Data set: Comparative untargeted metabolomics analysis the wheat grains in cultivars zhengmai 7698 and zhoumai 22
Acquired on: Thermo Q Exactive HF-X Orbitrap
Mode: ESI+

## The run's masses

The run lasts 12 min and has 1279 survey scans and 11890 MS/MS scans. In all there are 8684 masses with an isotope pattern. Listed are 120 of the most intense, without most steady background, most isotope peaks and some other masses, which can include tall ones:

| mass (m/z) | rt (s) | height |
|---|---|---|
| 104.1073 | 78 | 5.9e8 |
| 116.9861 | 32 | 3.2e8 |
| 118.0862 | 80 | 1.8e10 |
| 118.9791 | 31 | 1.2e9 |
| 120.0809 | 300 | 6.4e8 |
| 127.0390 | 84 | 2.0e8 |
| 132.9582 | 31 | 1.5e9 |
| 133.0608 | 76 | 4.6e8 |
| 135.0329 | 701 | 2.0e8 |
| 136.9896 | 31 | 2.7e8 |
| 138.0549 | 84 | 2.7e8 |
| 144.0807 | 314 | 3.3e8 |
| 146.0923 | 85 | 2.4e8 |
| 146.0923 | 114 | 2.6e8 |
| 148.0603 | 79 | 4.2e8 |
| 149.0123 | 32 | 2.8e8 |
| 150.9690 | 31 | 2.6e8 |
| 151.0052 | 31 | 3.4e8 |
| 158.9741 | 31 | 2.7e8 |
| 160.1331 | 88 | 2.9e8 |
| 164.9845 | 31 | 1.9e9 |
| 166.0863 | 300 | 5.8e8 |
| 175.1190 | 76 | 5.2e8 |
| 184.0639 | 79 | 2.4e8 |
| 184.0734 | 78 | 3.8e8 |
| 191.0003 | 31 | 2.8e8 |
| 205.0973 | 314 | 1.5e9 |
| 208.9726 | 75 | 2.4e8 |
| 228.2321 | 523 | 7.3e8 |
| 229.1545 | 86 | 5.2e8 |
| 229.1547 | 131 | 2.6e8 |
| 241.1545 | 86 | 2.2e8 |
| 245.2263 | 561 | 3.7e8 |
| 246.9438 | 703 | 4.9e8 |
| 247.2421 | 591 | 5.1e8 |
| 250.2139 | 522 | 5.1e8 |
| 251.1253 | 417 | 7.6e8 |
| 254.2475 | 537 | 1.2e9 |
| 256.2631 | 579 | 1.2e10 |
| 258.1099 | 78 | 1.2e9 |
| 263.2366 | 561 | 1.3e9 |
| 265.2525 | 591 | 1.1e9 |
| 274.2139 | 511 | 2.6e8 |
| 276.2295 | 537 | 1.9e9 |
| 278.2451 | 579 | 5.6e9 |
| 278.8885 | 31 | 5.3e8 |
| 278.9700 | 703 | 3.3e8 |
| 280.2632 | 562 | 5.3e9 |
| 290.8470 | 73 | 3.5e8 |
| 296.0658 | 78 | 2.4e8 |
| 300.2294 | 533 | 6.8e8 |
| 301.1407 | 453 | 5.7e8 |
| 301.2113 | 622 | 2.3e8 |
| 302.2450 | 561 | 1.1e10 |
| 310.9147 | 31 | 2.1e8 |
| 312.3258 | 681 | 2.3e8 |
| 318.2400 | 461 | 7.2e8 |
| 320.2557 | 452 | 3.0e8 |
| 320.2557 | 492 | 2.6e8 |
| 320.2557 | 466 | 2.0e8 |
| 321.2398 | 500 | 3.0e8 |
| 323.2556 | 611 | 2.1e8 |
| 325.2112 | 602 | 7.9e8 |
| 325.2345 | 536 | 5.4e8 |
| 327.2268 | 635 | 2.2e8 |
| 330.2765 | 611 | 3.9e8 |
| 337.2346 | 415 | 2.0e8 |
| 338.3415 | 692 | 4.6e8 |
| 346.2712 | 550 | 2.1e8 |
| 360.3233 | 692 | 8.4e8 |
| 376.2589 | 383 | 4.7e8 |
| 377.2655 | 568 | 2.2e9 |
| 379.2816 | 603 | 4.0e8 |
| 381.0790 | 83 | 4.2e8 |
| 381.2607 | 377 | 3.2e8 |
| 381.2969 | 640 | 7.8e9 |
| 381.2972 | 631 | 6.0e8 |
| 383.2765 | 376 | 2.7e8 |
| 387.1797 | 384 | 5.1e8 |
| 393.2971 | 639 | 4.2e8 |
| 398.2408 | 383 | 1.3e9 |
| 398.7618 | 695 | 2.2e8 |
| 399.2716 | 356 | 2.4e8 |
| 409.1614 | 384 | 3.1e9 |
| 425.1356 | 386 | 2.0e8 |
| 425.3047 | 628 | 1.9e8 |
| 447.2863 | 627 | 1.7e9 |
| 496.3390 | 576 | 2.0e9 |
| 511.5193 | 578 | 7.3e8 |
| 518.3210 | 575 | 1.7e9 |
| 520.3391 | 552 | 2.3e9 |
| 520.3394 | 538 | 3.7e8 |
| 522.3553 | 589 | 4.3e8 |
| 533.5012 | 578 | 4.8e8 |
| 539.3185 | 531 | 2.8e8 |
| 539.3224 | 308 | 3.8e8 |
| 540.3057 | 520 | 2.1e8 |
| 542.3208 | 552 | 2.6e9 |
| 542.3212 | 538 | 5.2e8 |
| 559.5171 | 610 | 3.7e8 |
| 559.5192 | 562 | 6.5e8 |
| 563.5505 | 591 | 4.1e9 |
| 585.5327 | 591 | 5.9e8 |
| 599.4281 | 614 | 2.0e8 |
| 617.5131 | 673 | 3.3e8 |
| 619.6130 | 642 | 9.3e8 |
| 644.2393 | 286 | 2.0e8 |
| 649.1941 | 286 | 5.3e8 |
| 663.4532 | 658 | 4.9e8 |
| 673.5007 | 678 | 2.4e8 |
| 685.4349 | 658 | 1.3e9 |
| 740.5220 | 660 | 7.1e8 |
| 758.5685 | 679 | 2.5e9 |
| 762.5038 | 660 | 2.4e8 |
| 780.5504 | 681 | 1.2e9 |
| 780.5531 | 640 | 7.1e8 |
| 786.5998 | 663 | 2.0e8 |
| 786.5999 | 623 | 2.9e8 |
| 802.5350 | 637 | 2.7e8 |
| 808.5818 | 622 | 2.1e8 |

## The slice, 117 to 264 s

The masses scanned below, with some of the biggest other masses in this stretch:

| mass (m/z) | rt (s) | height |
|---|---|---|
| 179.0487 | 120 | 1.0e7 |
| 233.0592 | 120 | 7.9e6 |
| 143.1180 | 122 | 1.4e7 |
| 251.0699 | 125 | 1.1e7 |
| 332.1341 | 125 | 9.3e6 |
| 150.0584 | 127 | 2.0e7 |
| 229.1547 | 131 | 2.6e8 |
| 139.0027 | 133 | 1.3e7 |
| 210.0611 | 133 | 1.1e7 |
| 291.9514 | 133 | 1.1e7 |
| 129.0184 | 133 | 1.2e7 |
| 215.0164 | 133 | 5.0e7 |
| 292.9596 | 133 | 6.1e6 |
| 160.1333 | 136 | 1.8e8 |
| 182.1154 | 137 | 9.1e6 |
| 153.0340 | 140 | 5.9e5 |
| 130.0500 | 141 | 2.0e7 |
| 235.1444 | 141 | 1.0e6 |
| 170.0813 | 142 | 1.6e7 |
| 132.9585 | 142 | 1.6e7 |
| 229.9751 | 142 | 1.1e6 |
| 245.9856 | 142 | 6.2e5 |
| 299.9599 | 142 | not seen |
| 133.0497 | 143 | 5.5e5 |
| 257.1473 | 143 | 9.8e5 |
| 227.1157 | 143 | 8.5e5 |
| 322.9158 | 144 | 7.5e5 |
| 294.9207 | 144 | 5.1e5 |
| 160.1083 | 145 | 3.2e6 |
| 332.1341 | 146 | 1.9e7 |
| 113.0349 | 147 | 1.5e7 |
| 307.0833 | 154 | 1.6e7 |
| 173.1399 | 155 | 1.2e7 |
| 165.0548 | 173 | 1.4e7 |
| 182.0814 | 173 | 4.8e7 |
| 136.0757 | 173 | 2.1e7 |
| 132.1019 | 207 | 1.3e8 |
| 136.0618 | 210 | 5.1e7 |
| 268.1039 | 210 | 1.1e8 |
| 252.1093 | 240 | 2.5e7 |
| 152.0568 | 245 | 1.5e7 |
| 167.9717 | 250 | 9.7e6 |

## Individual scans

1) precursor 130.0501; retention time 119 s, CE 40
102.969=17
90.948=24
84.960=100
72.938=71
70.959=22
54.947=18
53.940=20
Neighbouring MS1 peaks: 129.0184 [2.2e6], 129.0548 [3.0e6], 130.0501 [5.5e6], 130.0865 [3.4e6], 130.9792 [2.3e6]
Best ion formula, uncertain: C5H8NO3+. Possibly formed in the source. Much of the strong signal is not assigned to this ion. The spectrum may be mixed.

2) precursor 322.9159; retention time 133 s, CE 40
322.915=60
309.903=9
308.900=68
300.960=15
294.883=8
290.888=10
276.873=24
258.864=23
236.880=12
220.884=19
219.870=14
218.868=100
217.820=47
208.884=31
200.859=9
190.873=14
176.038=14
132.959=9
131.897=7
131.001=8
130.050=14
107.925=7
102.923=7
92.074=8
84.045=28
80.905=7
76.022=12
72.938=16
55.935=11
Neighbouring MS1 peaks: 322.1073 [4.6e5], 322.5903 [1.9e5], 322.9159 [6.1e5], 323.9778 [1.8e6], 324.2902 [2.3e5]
Likely inorganic or metal-containing ion. Estimated probability 0.80.

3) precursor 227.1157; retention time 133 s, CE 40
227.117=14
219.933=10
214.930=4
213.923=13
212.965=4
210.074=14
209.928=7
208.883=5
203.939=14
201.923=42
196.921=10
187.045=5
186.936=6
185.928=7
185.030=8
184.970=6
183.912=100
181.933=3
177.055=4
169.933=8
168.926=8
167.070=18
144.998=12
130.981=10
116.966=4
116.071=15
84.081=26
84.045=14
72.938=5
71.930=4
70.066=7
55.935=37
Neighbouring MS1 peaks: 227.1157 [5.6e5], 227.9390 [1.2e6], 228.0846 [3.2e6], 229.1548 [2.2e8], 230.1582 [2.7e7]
Composition C12H16N2NaO+; not identified further. This ion alone may not settle the call. Much of the strong signal is not assigned to this ion. The spectrum may be mixed.

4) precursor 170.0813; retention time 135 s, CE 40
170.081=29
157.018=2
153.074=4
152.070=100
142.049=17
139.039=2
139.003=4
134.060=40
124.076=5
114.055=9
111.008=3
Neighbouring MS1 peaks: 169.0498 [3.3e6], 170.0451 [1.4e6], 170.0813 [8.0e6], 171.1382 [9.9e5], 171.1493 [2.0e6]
Composition C8H12NO3+; not identified further. Estimated probability 1.00. Likely class: Pyridines and derivatives.
Annotated peaks: 114.055 C5H8NO2+ (C3H4O lost); 124.076 C7H10NO+ (CH2O2 lost); 134.060 C8H8NO+ (2 H2O lost); 142.049 C6H8NO3+ (C2H4 lost); 152.070 C8H10NO2+ (H2O lost); 170.081 C8H12NO3+ precursor

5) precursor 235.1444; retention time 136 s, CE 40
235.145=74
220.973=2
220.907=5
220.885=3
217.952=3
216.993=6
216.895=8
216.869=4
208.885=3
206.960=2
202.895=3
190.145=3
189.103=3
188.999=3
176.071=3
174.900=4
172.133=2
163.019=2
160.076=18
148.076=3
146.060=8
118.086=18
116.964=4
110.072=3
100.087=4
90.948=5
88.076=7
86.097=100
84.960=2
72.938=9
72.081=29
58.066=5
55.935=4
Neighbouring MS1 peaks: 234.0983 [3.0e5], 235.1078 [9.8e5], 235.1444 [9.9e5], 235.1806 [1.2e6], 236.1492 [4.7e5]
Low-mass fragments fit 88.076 C4H10NO+, 86.097 C5H12N+, 72.081 C4H10N+, 58.066 C3H8N+. Possible markers: 86.097 (leucine or isoleucine immonium). The spectrum may be mixed.

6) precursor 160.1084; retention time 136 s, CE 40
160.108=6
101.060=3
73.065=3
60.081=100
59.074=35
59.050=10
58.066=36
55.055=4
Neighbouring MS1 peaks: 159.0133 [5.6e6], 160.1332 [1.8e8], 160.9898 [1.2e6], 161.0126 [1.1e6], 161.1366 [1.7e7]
Composition C6H14N3O2+; not identified further. Estimated probability 0.99.
Annotated peaks: 58.066 C3H8N+; 59.050 C3H7O+; 60.081 C3H10N+; 160.108 C6H14N3O2+ precursor

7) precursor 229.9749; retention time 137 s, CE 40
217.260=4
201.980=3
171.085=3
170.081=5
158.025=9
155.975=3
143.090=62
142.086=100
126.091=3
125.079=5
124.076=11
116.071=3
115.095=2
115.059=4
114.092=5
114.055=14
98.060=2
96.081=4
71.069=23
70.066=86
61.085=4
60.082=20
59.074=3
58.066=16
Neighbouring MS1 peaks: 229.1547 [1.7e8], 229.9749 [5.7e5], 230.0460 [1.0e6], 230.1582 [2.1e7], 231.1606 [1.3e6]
Not annotated. The spectrum may be mixed.

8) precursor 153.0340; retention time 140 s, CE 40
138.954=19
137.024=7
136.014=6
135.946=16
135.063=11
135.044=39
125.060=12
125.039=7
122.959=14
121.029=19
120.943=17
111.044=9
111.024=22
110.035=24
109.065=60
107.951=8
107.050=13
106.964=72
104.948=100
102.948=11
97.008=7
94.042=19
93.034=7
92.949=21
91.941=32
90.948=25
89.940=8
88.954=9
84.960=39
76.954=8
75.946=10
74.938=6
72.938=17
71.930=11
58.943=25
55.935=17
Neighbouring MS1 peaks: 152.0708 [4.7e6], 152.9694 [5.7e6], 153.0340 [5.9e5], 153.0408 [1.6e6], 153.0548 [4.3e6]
Not annotated. The spectrum may be mixed.

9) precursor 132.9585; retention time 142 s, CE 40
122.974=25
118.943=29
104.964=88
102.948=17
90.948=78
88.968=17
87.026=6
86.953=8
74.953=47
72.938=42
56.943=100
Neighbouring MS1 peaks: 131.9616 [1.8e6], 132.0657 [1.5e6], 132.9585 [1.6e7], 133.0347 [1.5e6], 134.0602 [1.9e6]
Likely inorganic or metal-containing ion. Estimated probability 0.80.

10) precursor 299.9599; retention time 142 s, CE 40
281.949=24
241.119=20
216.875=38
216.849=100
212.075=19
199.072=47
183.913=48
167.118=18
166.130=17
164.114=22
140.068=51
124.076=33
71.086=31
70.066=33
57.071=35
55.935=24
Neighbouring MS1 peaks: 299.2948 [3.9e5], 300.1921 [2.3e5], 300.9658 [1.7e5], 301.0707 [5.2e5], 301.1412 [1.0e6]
Precursor loses H2O to 281.949. Low-mass fragments fit 71.086 C5H11+, 70.066 C4H8N+, 57.071 C4H9+. Possible markers: 70.066 (proline immonium).

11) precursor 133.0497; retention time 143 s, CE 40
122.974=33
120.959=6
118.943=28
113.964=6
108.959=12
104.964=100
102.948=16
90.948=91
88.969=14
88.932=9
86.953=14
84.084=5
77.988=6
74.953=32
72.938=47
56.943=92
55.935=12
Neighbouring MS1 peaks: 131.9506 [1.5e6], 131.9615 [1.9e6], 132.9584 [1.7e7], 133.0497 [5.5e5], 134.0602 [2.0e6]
Likely inorganic or metal-containing ion. Estimated probability 0.80. The spectrum may be mixed.

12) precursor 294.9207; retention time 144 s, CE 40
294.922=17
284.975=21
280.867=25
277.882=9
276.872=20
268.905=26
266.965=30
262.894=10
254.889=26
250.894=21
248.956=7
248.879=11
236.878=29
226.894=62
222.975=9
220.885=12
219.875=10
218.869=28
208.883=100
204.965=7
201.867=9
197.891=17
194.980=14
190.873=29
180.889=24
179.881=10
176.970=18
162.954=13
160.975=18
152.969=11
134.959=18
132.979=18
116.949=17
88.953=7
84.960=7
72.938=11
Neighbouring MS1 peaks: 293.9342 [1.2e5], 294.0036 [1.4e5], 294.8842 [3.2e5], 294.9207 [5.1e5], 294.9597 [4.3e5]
Likely inorganic or metal-containing ion. Estimated probability 0.80. The spectrum may be mixed.

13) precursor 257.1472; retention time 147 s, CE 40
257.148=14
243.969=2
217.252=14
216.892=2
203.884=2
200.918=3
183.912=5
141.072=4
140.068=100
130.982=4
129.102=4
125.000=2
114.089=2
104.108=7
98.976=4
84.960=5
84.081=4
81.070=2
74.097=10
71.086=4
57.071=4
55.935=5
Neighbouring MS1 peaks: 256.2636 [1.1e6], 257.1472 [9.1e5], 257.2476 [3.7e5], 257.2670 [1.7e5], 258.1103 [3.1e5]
Composition C10H22N2NaO4+; not identified further. Estimated probability 0.97.
Annotated peaks: 71.086 C5H11+; 74.097 C4H12N+; 104.108 C5H14NO+; 129.102 C6H13N2O+; 140.068 C5H11NNaO2+; 257.148 C10H22N2NaO4+ precursor

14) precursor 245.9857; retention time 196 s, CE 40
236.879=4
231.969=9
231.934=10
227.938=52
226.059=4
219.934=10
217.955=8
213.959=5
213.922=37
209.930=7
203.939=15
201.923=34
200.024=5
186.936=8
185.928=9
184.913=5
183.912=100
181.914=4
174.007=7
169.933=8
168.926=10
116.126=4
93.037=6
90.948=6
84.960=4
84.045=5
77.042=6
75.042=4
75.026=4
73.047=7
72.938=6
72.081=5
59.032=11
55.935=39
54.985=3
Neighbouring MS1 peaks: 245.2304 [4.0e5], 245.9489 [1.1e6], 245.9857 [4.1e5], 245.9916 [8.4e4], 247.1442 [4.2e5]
Likely inorganic or metal-containing ion. Estimated probability 0.80. The spectrum may be mixed.

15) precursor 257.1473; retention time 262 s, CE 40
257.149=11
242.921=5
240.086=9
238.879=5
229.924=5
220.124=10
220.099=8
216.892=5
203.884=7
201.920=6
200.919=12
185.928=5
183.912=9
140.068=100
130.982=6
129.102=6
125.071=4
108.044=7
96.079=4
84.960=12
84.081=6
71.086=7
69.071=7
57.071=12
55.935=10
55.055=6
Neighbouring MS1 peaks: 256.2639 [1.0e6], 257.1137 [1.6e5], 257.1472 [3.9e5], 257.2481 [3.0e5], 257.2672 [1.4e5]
Composition C10H22N2NaO4+; not identified further. Estimated probability 0.97.
Annotated peaks: 55.055 C4H7+; 57.071 C4H9+; 69.071 C5H9+; 71.086 C5H11+; 84.081 C5H10N+; 96.079 C4H11NNa+; 108.044 C6H6NO+; 125.071 C6H9N2O+; 129.102 C6H13N2O+; 140.068 C5H11NNaO2+; 257.149 C10H22N2NaO4+ precursor

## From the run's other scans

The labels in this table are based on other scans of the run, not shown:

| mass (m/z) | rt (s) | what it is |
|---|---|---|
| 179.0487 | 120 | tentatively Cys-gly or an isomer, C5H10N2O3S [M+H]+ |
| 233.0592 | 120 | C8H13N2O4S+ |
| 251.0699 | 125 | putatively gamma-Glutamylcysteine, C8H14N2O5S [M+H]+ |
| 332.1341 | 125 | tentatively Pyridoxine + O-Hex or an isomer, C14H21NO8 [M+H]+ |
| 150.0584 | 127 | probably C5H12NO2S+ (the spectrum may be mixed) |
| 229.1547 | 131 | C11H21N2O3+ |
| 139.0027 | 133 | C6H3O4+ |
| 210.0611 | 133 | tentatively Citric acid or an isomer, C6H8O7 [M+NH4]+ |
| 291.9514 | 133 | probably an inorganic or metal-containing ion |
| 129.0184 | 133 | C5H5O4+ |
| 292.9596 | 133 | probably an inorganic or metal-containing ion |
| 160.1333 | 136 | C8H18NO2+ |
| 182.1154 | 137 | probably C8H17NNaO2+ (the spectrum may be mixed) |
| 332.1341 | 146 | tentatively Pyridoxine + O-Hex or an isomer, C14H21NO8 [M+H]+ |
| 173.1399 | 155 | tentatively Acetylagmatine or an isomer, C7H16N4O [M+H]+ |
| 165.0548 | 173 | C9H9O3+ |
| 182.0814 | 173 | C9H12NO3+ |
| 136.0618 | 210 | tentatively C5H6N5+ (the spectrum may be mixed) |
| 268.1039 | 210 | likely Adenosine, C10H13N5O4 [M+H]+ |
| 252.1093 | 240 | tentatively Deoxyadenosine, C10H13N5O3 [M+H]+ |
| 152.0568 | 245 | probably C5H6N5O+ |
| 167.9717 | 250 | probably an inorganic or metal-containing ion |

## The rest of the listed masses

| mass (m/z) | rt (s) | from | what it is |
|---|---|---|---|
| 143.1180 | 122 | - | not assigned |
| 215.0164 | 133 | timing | probably [M+Na]+ of the molecule that gives 210.0611 (tentatively Citric acid or an isomer) |
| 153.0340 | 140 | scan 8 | not assigned |
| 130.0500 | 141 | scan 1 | tentatively C5H8NO3+ (the spectrum may be mixed) |
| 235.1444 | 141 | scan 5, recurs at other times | not assigned (perhaps background, or a peak's tail) |
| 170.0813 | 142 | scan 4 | C8H12NO3+ |
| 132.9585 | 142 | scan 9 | probably an inorganic or metal-containing ion |
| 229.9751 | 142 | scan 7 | not assigned |
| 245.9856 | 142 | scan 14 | probably an inorganic or metal-containing ion |
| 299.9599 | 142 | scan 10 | not assigned |
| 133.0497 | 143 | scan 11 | probably an inorganic or metal-containing ion |
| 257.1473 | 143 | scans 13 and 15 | C10H22N2NaO4+ |
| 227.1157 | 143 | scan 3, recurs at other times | probably C12H16N2NaO+ (the spectrum may be mixed) (perhaps background, or a peak's tail) |
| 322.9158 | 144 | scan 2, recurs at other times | probably an inorganic or metal-containing ion (perhaps background, or a peak's tail) |
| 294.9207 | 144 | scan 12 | probably an inorganic or metal-containing ion |
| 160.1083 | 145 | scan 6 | C6H14N3O2+ |
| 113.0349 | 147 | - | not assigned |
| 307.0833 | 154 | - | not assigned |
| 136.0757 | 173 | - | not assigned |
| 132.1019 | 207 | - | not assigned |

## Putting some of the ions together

- At 133 s, 2 masses probably come from one molecule, tentatively Citric acid or an isomer (C6H8O7): 210.0611 [M+NH4]+ and 215.0164 [M+Na]+.